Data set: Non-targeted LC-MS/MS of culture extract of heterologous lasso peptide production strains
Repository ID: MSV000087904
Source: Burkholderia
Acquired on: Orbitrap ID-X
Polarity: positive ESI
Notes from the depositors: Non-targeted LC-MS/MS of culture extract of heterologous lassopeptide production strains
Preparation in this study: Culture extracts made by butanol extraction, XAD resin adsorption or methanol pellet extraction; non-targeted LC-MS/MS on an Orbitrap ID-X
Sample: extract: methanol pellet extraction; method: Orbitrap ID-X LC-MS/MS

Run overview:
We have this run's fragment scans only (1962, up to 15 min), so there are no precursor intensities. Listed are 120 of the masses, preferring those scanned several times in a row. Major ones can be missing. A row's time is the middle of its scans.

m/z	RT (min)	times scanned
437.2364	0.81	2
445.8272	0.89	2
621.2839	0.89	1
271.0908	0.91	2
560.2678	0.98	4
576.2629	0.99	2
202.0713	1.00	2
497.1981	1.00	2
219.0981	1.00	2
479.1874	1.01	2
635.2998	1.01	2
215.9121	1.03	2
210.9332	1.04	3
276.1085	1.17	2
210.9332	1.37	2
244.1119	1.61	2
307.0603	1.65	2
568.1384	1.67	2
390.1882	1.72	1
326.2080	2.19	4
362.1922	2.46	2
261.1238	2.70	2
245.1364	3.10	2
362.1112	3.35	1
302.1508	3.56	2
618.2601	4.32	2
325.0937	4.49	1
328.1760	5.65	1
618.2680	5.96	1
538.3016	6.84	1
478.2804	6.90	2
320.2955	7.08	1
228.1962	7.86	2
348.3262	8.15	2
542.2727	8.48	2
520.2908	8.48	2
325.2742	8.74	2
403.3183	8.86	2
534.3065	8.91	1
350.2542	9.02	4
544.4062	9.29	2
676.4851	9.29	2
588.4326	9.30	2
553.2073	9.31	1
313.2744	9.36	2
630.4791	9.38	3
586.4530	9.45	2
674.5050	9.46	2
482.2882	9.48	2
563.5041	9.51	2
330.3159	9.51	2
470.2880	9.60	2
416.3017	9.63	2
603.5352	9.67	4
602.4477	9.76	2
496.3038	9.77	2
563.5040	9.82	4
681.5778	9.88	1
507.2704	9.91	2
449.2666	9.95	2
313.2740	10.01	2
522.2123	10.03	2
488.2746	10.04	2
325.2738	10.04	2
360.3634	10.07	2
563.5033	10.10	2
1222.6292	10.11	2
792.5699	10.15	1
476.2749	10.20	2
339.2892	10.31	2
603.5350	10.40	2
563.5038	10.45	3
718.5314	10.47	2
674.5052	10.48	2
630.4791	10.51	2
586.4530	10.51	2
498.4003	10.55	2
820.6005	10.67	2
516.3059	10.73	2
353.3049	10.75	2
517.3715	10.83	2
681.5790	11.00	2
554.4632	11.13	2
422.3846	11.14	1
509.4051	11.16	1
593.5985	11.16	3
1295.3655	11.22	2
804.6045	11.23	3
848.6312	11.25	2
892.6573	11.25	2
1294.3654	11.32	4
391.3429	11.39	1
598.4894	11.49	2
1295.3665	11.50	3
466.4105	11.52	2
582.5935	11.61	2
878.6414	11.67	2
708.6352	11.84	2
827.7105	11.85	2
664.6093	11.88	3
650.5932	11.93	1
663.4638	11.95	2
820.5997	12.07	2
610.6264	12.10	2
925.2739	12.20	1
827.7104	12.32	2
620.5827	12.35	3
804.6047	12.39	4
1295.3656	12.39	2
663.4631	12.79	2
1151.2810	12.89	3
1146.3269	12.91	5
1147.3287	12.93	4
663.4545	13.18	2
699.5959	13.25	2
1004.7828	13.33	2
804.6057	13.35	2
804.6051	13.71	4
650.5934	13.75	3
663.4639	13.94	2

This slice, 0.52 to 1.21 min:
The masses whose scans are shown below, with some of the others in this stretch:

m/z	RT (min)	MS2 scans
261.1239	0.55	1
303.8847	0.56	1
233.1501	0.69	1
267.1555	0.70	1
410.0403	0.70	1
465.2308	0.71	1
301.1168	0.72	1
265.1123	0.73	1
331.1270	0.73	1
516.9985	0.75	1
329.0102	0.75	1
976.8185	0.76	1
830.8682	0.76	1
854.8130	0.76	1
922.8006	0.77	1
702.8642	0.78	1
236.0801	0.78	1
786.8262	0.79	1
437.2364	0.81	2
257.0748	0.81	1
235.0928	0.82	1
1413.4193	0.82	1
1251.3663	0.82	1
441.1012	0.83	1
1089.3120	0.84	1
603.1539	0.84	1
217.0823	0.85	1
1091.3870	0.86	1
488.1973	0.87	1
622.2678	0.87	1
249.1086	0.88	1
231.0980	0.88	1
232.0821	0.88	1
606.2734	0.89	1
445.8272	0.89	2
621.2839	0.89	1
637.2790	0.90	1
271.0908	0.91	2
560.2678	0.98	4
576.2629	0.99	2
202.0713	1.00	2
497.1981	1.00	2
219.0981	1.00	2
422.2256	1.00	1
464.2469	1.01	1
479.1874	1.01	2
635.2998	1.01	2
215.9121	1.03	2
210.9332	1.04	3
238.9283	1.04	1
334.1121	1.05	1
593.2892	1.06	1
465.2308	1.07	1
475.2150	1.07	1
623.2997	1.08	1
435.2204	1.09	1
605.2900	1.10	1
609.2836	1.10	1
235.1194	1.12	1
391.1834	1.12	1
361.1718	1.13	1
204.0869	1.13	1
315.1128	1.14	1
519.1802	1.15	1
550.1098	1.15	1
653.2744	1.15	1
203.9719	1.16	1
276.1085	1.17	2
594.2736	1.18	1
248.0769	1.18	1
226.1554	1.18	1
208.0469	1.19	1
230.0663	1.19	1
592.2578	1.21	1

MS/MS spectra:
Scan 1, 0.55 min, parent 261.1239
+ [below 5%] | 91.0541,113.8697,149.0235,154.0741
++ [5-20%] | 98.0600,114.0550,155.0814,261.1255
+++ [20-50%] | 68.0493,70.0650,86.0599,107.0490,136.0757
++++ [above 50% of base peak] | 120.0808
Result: The ion is C14H17N2O3+.
Peaks:
- 68.0493 = C4H6N+
- 70.0650 = C4H8N+
- 86.0599 = C4H8NO+
- 98.0600 = C5H8NO+
- 107.0490 = C7H7O+
- 114.0550 = C5H8NO2+
- 120.0808 = C8H10N+
- 136.0757 = C8H10NO+
- 155.0814 = C7H11N2O2+
- 261.1255 = C14H17N2O3+ (precursor)

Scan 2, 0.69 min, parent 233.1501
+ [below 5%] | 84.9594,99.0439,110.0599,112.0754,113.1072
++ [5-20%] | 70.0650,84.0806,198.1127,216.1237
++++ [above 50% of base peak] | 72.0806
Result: The ion is C10H21N2O4+.
Peaks:
- 70.0650 = C4H8N+
- 72.0806 = C4H10N+
- 84.0806 = C5H10N+
- 198.1127 = C10H16NO3+
- 216.1237 = C10H18NO4+
Chance of each structure for C10H22N2O5 [M+H-H2O]+:
- 9% NCCCCNC1C(O)OC(CO)C(O)C1O (in silico)
- 4% NCCCCNCC(=O)C(O)C(O)C(O)CO (in silico)
- 87% something else

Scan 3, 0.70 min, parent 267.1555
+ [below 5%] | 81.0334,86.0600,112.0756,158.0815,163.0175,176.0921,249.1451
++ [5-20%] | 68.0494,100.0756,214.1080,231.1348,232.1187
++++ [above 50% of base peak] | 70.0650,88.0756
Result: Likely formula C10H22N2O6 ([M+H]+, ion C10H23N2O6+).
Peaks:
- 68.0494 = C4H6N+
- 70.0650 = C4H8N+
- 88.0756 = C4H10NO+
- 100.0756 = C5H10NO+
- 176.0921 = C7H14NO4+
- 214.1080 = C10H16NO4+
- 231.1348 = C10H19N2O4+
- 232.1187 = C10H18NO5+

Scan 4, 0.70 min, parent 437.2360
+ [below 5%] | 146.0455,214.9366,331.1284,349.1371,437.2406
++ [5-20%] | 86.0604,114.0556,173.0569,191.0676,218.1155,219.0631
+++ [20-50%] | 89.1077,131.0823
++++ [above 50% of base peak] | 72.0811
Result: Likely formula C16H32N6O8 ([M+H]+, ion C16H33N6O8+).
Peaks:
- 72.0811 = C4H10N+
- 86.0604 = C4H8NO+
- 89.1077 = C4H13N2+
- 114.0556 = C5H8NO2+
- 131.0823 = C5H11N2O2+
- 173.0569 = C7H5N6+
- 191.0676 = C7H7N6O+
- 219.0631 = C8H7N6O2+

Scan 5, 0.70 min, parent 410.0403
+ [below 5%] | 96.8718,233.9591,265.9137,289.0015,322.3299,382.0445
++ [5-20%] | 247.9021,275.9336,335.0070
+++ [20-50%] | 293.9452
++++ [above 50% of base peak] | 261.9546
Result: Likely inorganic or metal-containing ion.

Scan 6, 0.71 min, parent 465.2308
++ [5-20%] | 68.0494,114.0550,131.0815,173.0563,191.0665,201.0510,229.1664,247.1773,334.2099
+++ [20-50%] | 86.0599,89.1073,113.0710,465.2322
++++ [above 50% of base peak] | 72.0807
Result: Likely formula C17H32N6O9 ([M+H]+, ion C17H33N6O9+). Class: Carboxylic acids and derivatives.
Peaks:
- 68.0494 = C4H6N+
- 72.0807 = C4H10N+
- 86.0599 = C4H8NO+
- 89.1073 = C4H13N2+
- 113.0710 = C5H9N2O+
- 114.0550 = C5H8NO2+
- 131.0815 = C5H11N2O2+
- 229.1664 = C10H21N4O2+
- 465.2322 = C17H33N6O9+ (precursor)
Chance of each structure for C17H32N6O9 [M+H]+:
- 17% NCCCCNC(=O)C(CCCN(O)C=O)NC(=O)C(CO)NC(=O)C(N)C(O)C(=O)O (in silico)
- 83% something else

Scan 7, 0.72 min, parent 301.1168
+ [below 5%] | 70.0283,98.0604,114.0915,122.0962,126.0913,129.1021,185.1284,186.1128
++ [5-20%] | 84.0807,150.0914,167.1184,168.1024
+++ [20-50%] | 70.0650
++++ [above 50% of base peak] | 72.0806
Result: Small ions: 168.1024 C9H14NO2+, 167.1184 C9H15N2O+, 150.0914 C9H12NO+, 84.0807 C5H10N+, 72.0806 C4H10N+, 70.0650 C4H8N+. Possible markers: 70.0650 (proline immonium). Formula: undetermined. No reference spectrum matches.

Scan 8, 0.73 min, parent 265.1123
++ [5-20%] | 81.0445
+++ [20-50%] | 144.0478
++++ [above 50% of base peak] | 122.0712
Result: The ion is C12H17N4OS+. Class: Diazines.
Peaks:
- 81.0445 = C4H5N2+
- 122.0712 = C6H8N3+
- 144.0478 = C6H10NOS+

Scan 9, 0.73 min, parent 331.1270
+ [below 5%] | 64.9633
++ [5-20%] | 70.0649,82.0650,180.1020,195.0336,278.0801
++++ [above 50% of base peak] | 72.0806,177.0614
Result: Small ions: 82.0650 C5H8N+, 72.0806 C4H10N+, 70.0649 C4H8N+. Formula: undetermined. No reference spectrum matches.

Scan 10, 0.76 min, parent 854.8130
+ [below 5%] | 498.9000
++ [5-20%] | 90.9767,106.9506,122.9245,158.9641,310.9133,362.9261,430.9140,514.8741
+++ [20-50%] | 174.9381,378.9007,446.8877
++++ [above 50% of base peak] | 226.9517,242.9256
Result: Reads as salt cluster ion (C12H12O24Na12K+).

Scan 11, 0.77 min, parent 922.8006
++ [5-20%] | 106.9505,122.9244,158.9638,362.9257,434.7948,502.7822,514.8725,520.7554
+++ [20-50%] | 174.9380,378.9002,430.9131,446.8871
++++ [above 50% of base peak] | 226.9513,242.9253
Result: Reads as salt cluster ion (C13H9O22F6Na11K+).

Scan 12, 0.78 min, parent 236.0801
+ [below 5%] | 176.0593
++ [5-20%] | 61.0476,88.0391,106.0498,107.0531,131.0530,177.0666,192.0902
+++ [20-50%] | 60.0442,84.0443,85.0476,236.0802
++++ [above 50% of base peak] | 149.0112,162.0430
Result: Small ions: 106.0498 C3H8NO3+, 88.0391 C3H6NO2+, 84.0443 C4H6NO+, 60.0442 C2H6NO+. Possible markers: 84.0443 (glutamate or glutamine fragment). Formula: undetermined. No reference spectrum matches.

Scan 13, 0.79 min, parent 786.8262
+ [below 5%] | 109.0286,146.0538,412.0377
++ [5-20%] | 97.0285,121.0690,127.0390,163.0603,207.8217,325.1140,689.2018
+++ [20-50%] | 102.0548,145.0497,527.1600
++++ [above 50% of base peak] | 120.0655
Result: Reads as salt cluster ion (C11H7O18F6Na9K+). A better scan would help confirm this.

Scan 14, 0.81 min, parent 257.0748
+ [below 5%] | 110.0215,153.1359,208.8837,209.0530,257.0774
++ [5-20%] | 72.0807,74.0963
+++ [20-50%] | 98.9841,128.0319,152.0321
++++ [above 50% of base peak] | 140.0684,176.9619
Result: Likely formula C8H14N2O6 ([M+Na]+, ion C8H14N2NaO6+). Class: Carboxylic acids and derivatives. This ion alone may not settle the call.
Peaks:
- 72.0807 = C4H10N+
- 74.0963 = C4H12N+
- 128.0319 = C3H7NNaO3+
- 140.0684 = C5H11NNaO2+
- 152.0321 = C5H7NNaO3+

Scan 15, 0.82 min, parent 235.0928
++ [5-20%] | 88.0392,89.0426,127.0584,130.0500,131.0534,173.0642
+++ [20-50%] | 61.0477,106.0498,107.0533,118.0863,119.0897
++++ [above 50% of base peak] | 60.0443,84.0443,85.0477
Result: Elutes with scan 14, and together they fit one molecule, C8H14N2O6, as [M+Na]+ there and [M+H]+ here. The ion is then C8H15N2O6+.
Peaks:
- 60.0443 = C2H6NO+
- 84.0443 = C4H6NO+
- 88.0392 = C3H6NO2+
- 106.0498 = C3H8NO3+
- 118.0863 = C5H12NO2+
- 130.0500 = C5H8NO3+
Chance of each structure for C8H14N2O6 [M+H]+:
- 44% NC(CCC(=O)NC(CO)C(=O)O)C(=O)O
- 3% H-glu-ser-oh, NC(CCC(=O)O)C(=O)NC(CO)C(=O)O
- 53% something else

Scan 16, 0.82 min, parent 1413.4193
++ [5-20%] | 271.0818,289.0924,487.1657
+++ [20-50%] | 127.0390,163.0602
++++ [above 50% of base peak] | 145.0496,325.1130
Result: Small ions: 163.0602 C6H11O5+, 145.0496 C6H9O4+, 127.0390 C6H7O3+. Possible markers: 163.0602 (hexose oxonium). Formula: undetermined. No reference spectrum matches.

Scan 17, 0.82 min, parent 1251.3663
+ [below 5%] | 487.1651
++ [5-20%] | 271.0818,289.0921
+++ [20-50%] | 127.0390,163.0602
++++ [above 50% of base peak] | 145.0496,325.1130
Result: Small ions: 163.0602 C6H11O5+, 145.0496 C6H9O4+, 127.0390 C6H7O3+. Possible markers: 163.0602 (hexose oxonium). Formula: undetermined. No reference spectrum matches.

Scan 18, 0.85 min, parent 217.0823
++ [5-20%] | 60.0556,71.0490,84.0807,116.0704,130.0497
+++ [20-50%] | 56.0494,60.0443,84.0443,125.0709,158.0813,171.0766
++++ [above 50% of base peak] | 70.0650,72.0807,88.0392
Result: Likely formula C8H12N2O5 ([M+H]+, ion C8H13N2O5+). Class: Carboxylic acids and derivatives.
Peaks:
- 56.0494 = C3H6N+
- 60.0443 = C2H6NO+
- 70.0650 = C4H8N+
- 71.0490 = C4H7O+
- 72.0807 = C4H10N+
- 84.0443 = C4H6NO+
- 84.0807 = C5H10N+
- 88.0392 = C3H6NO2+
- 116.0704 = C5H10NO2+
- 125.0709 = C6H9N2O+
- 130.0497 = C5H8NO3+
- 158.0813 = C7H12NO3+
- 171.0766 = C7H11N2O3+

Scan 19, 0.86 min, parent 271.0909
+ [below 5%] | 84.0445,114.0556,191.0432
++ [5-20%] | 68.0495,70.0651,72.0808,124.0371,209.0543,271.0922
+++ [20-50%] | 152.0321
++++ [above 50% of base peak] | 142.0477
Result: Likely formula C9H16N2O6 ([M+Na]+, ion C9H16N2NaO6+). Class: Carboxylic acids and derivatives.
Peaks:
- 68.0495 = C4H6N+
- 70.0651 = C4H8N+
- 72.0808 = C4H10N+
- 84.0445 = C4H6NO+
- 124.0371 = C4H7NNaO2+
- 142.0477 = C4H9NNaO3+
- 152.0321 = C5H7NNaO3+
- 271.0922 = C9H16N2NaO6+ (precursor)
Chance of each structure for C9H16N2O6 [M+Na]+:
- 18% gamma-glutamylthreonine, CC(O)C(NC(=O)CCC(N)C(=O)O)C(=O)O
- 4% Glu-Thr, CC(O)C(NC(=O)C(N)CCC(=O)O)C(=O)O
- 78% something else

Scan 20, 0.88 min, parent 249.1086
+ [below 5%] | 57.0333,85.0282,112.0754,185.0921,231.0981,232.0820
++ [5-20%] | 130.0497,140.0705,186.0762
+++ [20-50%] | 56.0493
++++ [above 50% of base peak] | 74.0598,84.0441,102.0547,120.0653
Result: Elutes with scan 19, and together they fit one molecule, C9H16N2O6, as [M+Na]+ there and [M+H]+ here. That would make the ion C9H17N2O6+.
Peaks:
- 56.0493 = C3H6N+
- 74.0598 = C3H8NO+
- 84.0441 = C4H6NO+
- 102.0547 = C4H8NO2+
- 120.0653 = C4H10NO3+
- 130.0497 = C5H8NO3+
- 140.0705 = C7H10NO2+
- 185.0921 = C8H13N2O3+
- 186.0762 = C8H12NO4+

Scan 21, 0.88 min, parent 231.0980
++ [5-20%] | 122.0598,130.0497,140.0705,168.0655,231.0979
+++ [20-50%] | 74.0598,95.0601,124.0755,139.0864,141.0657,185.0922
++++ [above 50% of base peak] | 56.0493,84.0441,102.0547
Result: The ion is C9H15N2O5+. Class: Carboxylic acids and derivatives.
Peaks:
- 56.0493 = C3H6N+
- 74.0598 = C3H8NO+
- 84.0441 = C4H6NO+
- 95.0601 = C5H7N2+
- 102.0547 = C4H8NO2+
- 122.0598 = C7H8NO+
- 124.0755 = C7H10NO+
- 130.0497 = C5H8NO3+
- 139.0864 = C7H11N2O+
- 140.0705 = C7H10NO2+
- 141.0657 = C6H9N2O2+
- 168.0655 = C8H10NO3+
- 185.0922 = C8H13N2O3+
- 231.0979 = C9H15N2O5+ (precursor)

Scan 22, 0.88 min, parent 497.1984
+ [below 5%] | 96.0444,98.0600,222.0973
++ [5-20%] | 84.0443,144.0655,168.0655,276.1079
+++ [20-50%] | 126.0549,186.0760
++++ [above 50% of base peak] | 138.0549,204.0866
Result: Level 2: (NAG)(NAM)-None | C19H32N2O13 | [M+H]+ | CC(=O)NC1C(OC2C(CO)OC(O)C(NC(C)=O)C2OC(C)C(=O)O)OC(CO)C(O)C1O.
Peaks:
- 84.0443 = C4H6NO+
- 98.0600 = C5H8NO+
- 126.0549 = C6H8NO2+
- 138.0549 = C7H8NO2+
- 144.0655 = C6H10NO3+
- 168.0655 = C8H10NO3+
- 186.0760 = C8H12NO4+
- 204.0866 = C8H14NO5+ HexNAc oxonium
- 276.1079 = C11H18NO7+

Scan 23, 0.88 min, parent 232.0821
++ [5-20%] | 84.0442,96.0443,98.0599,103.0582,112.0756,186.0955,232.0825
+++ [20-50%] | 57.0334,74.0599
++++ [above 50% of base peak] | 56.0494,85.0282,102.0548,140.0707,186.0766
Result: The ion is C9H14NO6+. Class: Carboxylic acids and derivatives.
Peaks:
- 56.0494 = C3H6N+
- 57.0334 = C3H5O+
- 74.0599 = C3H8NO+
- 84.0442 = C4H6NO+
- 85.0282 = C4H5O2+
- 96.0443 = C5H6NO+
- 98.0599 = C5H8NO+
- 102.0548 = C4H8NO2+
- 112.0756 = C6H10NO+
- 140.0707 = C7H10NO2+
- 186.0766 = C8H12NO4+
- 232.0825 = C9H14NO6+ (precursor)

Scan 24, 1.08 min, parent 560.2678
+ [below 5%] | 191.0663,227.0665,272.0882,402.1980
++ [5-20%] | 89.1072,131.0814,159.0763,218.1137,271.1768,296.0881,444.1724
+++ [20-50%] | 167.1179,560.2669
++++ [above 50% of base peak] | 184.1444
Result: Best ion formula, uncertain: C22H38N7O10+.
Peaks:
- 89.1072 = C4H13N2+
- 131.0814 = C5H11N2O2+
- 159.0763 = C6H11N2O3+
- 167.1179 = C9H15N2O+
- 184.1444 = C9H18N3O+
- 218.1137 = C8H16N3O4+
- 271.1768 = C12H23N4O3+
- 402.1980 = C16H28N5O7+
- 444.1724 = C17H26N5O9+
- 560.2669 = C22H38N7O10+ (precursor)

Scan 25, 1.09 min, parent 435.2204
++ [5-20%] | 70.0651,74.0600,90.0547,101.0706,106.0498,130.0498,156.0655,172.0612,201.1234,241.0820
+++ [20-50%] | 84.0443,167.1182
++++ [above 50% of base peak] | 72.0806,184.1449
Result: Small ions: 167.1182 C9H15N2O+, 156.0655 C7H10NO3+, 130.0498 C5H8NO3+, 106.0498 C3H8NO3+, 101.0706 C4H9N2O+, 90.0547 C3H8NO2+, 84.0443 C4H6NO+, 74.0600 C3H8NO+, 72.0806 C4H10N+, 70.0651 C4H8N+. Possible markers: 84.0443 (glutamate or glutamine fragment). Tentative formulas, best first: C16H31N6O8+, score 0.16. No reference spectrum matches.

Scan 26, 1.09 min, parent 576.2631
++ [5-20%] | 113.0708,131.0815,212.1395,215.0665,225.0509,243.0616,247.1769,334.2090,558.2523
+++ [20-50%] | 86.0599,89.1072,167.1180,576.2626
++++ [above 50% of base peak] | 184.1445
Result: Likely formula C22H37N7O11 ([M+H]+, ion C22H38N7O11+). A better scan would help confirm this.
Peaks:
- 86.0599 = C4H8NO+
- 89.1072 = C4H13N2+
- 113.0708 = C5H9N2O+
- 131.0815 = C5H11N2O2+
- 167.1180 = C9H15N2O+
- 184.1445 = C9H18N3O+
- 212.1395 = C10H18N3O2+
- 247.1769 = C10H23N4O3+
- 334.2090 = C13H28N5O5+
- 558.2523 = C22H36N7O10+
- 576.2626 = C22H38N7O11+ (precursor)

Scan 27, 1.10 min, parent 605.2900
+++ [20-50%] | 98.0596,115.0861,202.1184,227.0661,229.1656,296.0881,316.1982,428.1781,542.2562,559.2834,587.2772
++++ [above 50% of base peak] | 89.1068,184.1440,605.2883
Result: Best ion formula, uncertain: C23H41N8O11+. A better scan would help confirm this.
Peaks:
- 89.1068 = C4H13N2+
- 98.0596 = C5H8NO+
- 115.0861 = C5H11N2O+
- 184.1440 = C9H18N3O+
- 202.1184 = C8H16N3O3+
- 227.0661 = C9H11N2O5+
- 229.1656 = C10H21N4O2+
- 316.1982 = C13H26N5O4+
- 428.1781 = C17H26N5O8+
- 542.2562 = C22H36N7O9+
- 559.2834 = C22H39N8O9+
- 587.2772 = C23H39N8O10+
- 605.2883 = C23H41N8O11+ (precursor)

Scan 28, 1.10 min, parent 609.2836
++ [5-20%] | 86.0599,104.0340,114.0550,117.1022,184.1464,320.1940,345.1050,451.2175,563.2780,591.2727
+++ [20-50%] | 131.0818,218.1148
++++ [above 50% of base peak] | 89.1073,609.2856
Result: Mass differences fit H2O to 591.2727, CH2O2 to 563.2780. Small ions: 131.0818 C5H11N2O2+, 117.1022 C5H13N2O+, 114.0550 C5H8NO2+, 104.0340 C3H6NO3+, 89.1073 C4H13N2+, 86.0599 C4H8NO+. Formula: undetermined. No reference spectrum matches.

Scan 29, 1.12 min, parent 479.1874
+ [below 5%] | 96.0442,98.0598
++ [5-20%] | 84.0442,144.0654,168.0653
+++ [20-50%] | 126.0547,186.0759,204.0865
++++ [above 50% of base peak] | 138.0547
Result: This mass peaks at the same time as that of scan 22, and the two masses fit one molecule, C19H32N2O13, as [M+H]+ there and [M+H-H2O]+ here. [M+H-H2O]+ of C19H32N2O13; probably (NAG)(NAM)-None, CC(=O)NC1C(OC2C(CO)OC(O)C(NC(C)=O)C2OC(C)C(=O)O)OC(CO)C(O)C1O or a near isomer. Class: Organooxygen compounds.
Peaks:
- 84.0442 = C4H6NO+
- 126.0547 = C6H8NO2+
- 138.0547 = C7H8NO2+
- 144.0654 = C6H10NO3+
- 168.0653 = C8H10NO3+
- 186.0759 = C8H12NO4+
- 204.0865 = C8H14NO5+
Chance of each structure:
- 48% (NAG)(NAM)-None, CC(=O)NC1C(OC2C(CO)OC(O)C(NC(C)=O)C2OC(C)C(=O)O)OC(CO)C(O)C1O as [M+H-H2O]+
- 7% (NAG)(anNAM)-None, CC(=O)NC1C(OC2C3COC(O3)C(NC(C)=O)C2OC(C)C(=O)O)OC(CO)C(O)C1O as [M+H]+
- 7% beta-MurNAc-(1->4)-GlcpNAc, CC(=O)NC1C(O)OC(CO)C(OC2OC(CO)C(O)C(OC(C)C(=O)O)C2NC(C)=O)C1O as [M+H-H2O]+
- 3% CC(=O)NC1C(OC(=O)C(C)OC2C(O)C(CO)OC(O)C2NC(C)=O)OC(CO)C(O)C1O as [M+H-H2O]+
- 35% something else

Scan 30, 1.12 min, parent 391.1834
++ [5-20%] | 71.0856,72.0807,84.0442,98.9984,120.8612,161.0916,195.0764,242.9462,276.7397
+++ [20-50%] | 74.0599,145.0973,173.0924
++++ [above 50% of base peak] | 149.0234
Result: Likely formula C15H26N4O8 ([M+H]+, ion C15H27N4O8+). A better scan would help confirm this.
Peaks:
- 71.0856 = C5H11+
- 72.0807 = C4H10N+
- 74.0599 = C3H8NO+
- 84.0442 = C4H6NO+
- 145.0973 = C6H13N2O2+
- 149.0234 = C8H5O3+
- 161.0916 = C6H13N2O3+
- 173.0924 = C7H13N2O3+
- 195.0764 = C9H11N2O3+

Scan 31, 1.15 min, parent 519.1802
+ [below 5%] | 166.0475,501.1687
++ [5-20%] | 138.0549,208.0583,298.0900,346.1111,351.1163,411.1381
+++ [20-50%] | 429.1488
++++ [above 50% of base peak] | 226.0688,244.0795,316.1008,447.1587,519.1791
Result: [M+Na]+ of C19H32N2O13, probably (NAG)(NAM)-None, CC(=O)NC1C(OC2C(CO)OC(O)C(NC(C)=O)C2OC(C)C(=O)O)OC(CO)C(O)C1O. Class: Organooxygen compounds.
Peaks:
- 138.0549 = C7H8NO2+
- 208.0583 = C8H11NNaO4+
- 226.0688 = C8H13NNaO5+
- 244.0795 = C8H15NNaO6+
- 298.0900 = C11H17NNaO7+
- 316.1008 = C11H19NNaO8+
- 346.1111 = C12H21NNaO9+
- 351.1163 = C14H20N2NaO7+
- 447.1587 = C16H28N2NaO11+
- 501.1687 = C19H30N2NaO12+
- 519.1791 = C19H32N2NaO13+ (precursor)
Chance of each structure for C19H32N2O13 [M+Na]+:
- 75% (NAG)(NAM)-None, CC(=O)NC1C(OC2C(CO)OC(O)C(NC(C)=O)C2OC(C)C(=O)O)OC(CO)C(O)C1O
- 10% CC(=O)NC(C=O)C(OC(C)C(=O)O)C(OC1OC(CO)C(O)C(O)C1NC(C)=O)C(O)CO
- 3% beta-MurNAc-(1->4)-GlcpNAc, CC(=O)NC1C(O)OC(CO)C(OC2OC(CO)C(O)C(OC(C)C(=O)O)C2NC(C)=O)C1O
- 12% something else

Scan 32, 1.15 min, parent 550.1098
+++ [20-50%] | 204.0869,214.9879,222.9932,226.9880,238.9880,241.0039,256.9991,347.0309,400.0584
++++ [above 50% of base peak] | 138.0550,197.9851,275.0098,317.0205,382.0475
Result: Mass differences fit C8H13NO5 to 347.0309. Small ions: 138.0550 C7H8NO2+. Formula: undetermined. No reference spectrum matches.

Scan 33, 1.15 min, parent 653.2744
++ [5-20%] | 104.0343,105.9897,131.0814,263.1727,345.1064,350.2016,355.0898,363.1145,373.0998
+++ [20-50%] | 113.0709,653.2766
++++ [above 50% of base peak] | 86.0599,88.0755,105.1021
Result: Small ions: 131.0814 C5H11N2O2+, 113.0709 C5H9N2O+, 105.1021 C4H13N2O+, 104.0343 C3H6NO3+, 88.0755 C4H10NO+, 86.0599 C4H8NO+. Formula: undetermined. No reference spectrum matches.

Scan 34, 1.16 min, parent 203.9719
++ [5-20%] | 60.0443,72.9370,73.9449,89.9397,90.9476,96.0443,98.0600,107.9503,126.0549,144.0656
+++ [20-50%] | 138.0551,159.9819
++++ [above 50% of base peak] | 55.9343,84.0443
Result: Likely inorganic or metal-containing ion. A better scan would help confirm this.

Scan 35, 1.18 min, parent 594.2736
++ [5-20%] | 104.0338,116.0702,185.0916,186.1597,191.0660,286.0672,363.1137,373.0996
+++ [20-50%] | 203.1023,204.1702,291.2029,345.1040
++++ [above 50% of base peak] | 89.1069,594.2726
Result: Small ions: 116.0702 C5H10NO2+, 104.0338 C3H6NO3+, 89.1069 C4H13N2+. Formula: undetermined. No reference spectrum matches.

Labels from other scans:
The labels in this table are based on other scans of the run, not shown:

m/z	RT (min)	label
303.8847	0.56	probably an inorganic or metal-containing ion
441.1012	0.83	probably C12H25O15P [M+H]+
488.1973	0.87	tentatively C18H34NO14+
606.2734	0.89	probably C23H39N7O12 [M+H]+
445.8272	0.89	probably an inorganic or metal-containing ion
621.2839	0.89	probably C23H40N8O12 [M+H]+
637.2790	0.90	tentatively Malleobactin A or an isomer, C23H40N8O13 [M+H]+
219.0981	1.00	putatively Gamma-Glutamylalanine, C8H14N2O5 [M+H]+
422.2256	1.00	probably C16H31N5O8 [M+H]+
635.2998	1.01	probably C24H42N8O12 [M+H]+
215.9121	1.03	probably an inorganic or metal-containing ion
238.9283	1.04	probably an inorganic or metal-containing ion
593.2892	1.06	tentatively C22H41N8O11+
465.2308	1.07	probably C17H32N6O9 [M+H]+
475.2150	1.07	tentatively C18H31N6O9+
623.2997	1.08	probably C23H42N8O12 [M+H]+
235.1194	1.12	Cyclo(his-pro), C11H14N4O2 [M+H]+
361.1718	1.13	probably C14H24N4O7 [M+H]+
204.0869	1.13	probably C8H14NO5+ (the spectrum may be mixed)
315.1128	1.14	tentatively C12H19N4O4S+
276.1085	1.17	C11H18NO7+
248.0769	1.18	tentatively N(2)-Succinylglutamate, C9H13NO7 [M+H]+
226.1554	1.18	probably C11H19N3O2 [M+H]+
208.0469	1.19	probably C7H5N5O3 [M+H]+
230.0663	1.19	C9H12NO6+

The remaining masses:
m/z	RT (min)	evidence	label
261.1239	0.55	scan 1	C14H17N2O3+
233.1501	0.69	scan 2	C10H21N2O4+
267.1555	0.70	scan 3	probably C10H22N2O6 [M+H]+
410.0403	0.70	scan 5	probably an inorganic or metal-containing ion
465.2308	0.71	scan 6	probably C17H32N6O9 [M+H]+
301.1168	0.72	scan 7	unassigned
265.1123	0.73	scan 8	C12H17N4OS+
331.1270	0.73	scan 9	unassigned
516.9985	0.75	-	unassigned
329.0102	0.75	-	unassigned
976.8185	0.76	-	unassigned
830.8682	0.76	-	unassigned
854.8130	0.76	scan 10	probably a salt cluster ion
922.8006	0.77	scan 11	probably a salt cluster ion
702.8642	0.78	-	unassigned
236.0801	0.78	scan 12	unassigned
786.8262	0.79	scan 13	probably a salt cluster ion
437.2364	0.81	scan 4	probably C16H32N6O8 [M+H]+
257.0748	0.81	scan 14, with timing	probably [M+Na]+ of the molecule that gives 235.0928 (C8H14N2O6)
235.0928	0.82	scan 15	probably C8H14N2O6 [M+H]+
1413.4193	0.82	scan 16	unassigned
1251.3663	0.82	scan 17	unassigned
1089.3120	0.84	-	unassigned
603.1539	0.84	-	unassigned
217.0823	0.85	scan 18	probably C8H12N2O5 [M+H]+
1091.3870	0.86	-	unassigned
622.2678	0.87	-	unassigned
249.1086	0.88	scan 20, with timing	probably [M+H]+ of the molecule that gives 271.0908 (C9H16N2O6)
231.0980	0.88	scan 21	C9H15N2O5+
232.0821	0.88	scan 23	C9H14NO6+
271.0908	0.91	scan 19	probably C9H16N2O6 [M+Na]+
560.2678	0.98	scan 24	tentatively C22H38N7O10+
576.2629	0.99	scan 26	probably C22H37N7O11 [M+H]+
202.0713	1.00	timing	probably [M+H-NH3]+ of the molecule that gives 219.0981 (putatively Gamma-Glutamylalanine)
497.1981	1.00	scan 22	putatively (NAG)(NAM)-None, C19H32N2O13 [M+H]+
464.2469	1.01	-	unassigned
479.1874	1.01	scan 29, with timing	probably [M+H-H2O]+ of the molecule that gives 497.1981 (putatively (NAG)(NAM)-None)
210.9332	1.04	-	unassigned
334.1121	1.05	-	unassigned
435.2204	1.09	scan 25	unassigned
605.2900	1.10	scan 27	tentatively C23H41N8O11+
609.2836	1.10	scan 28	unassigned
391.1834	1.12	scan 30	probably C15H26N4O8 [M+H]+
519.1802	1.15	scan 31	likely (NAG)(NAM)-None, C19H32N2O13 [M+Na]+
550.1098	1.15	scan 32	unassigned
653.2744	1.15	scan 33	unassigned
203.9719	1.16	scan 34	probably an inorganic or metal-containing ion
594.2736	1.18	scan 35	unassigned
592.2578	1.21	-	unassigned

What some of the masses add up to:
- At 0.82 min, 2 masses probably come from one molecule, C8H14N2O6: 235.0928 [M+H]+ and 257.0748 [M+Na]+.
- At 0.91 min, 2 masses probably come from one molecule, C9H16N2O6: 271.0908 [M+Na]+ and 249.1086 [M+H]+.
- At 1.00 min, 2 masses probably come from one molecule, putatively (NAG)(NAM)-None (C19H32N2O13): 497.1981 [M+H]+ and 479.1874 [M+H-H2O]+.
- At 1.00 min, 2 masses probably come from one molecule, putatively Gamma-Glutamylalanine (C8H14N2O5): 219.0981 [M+H]+ and 202.0713 [M+H-NH3]+.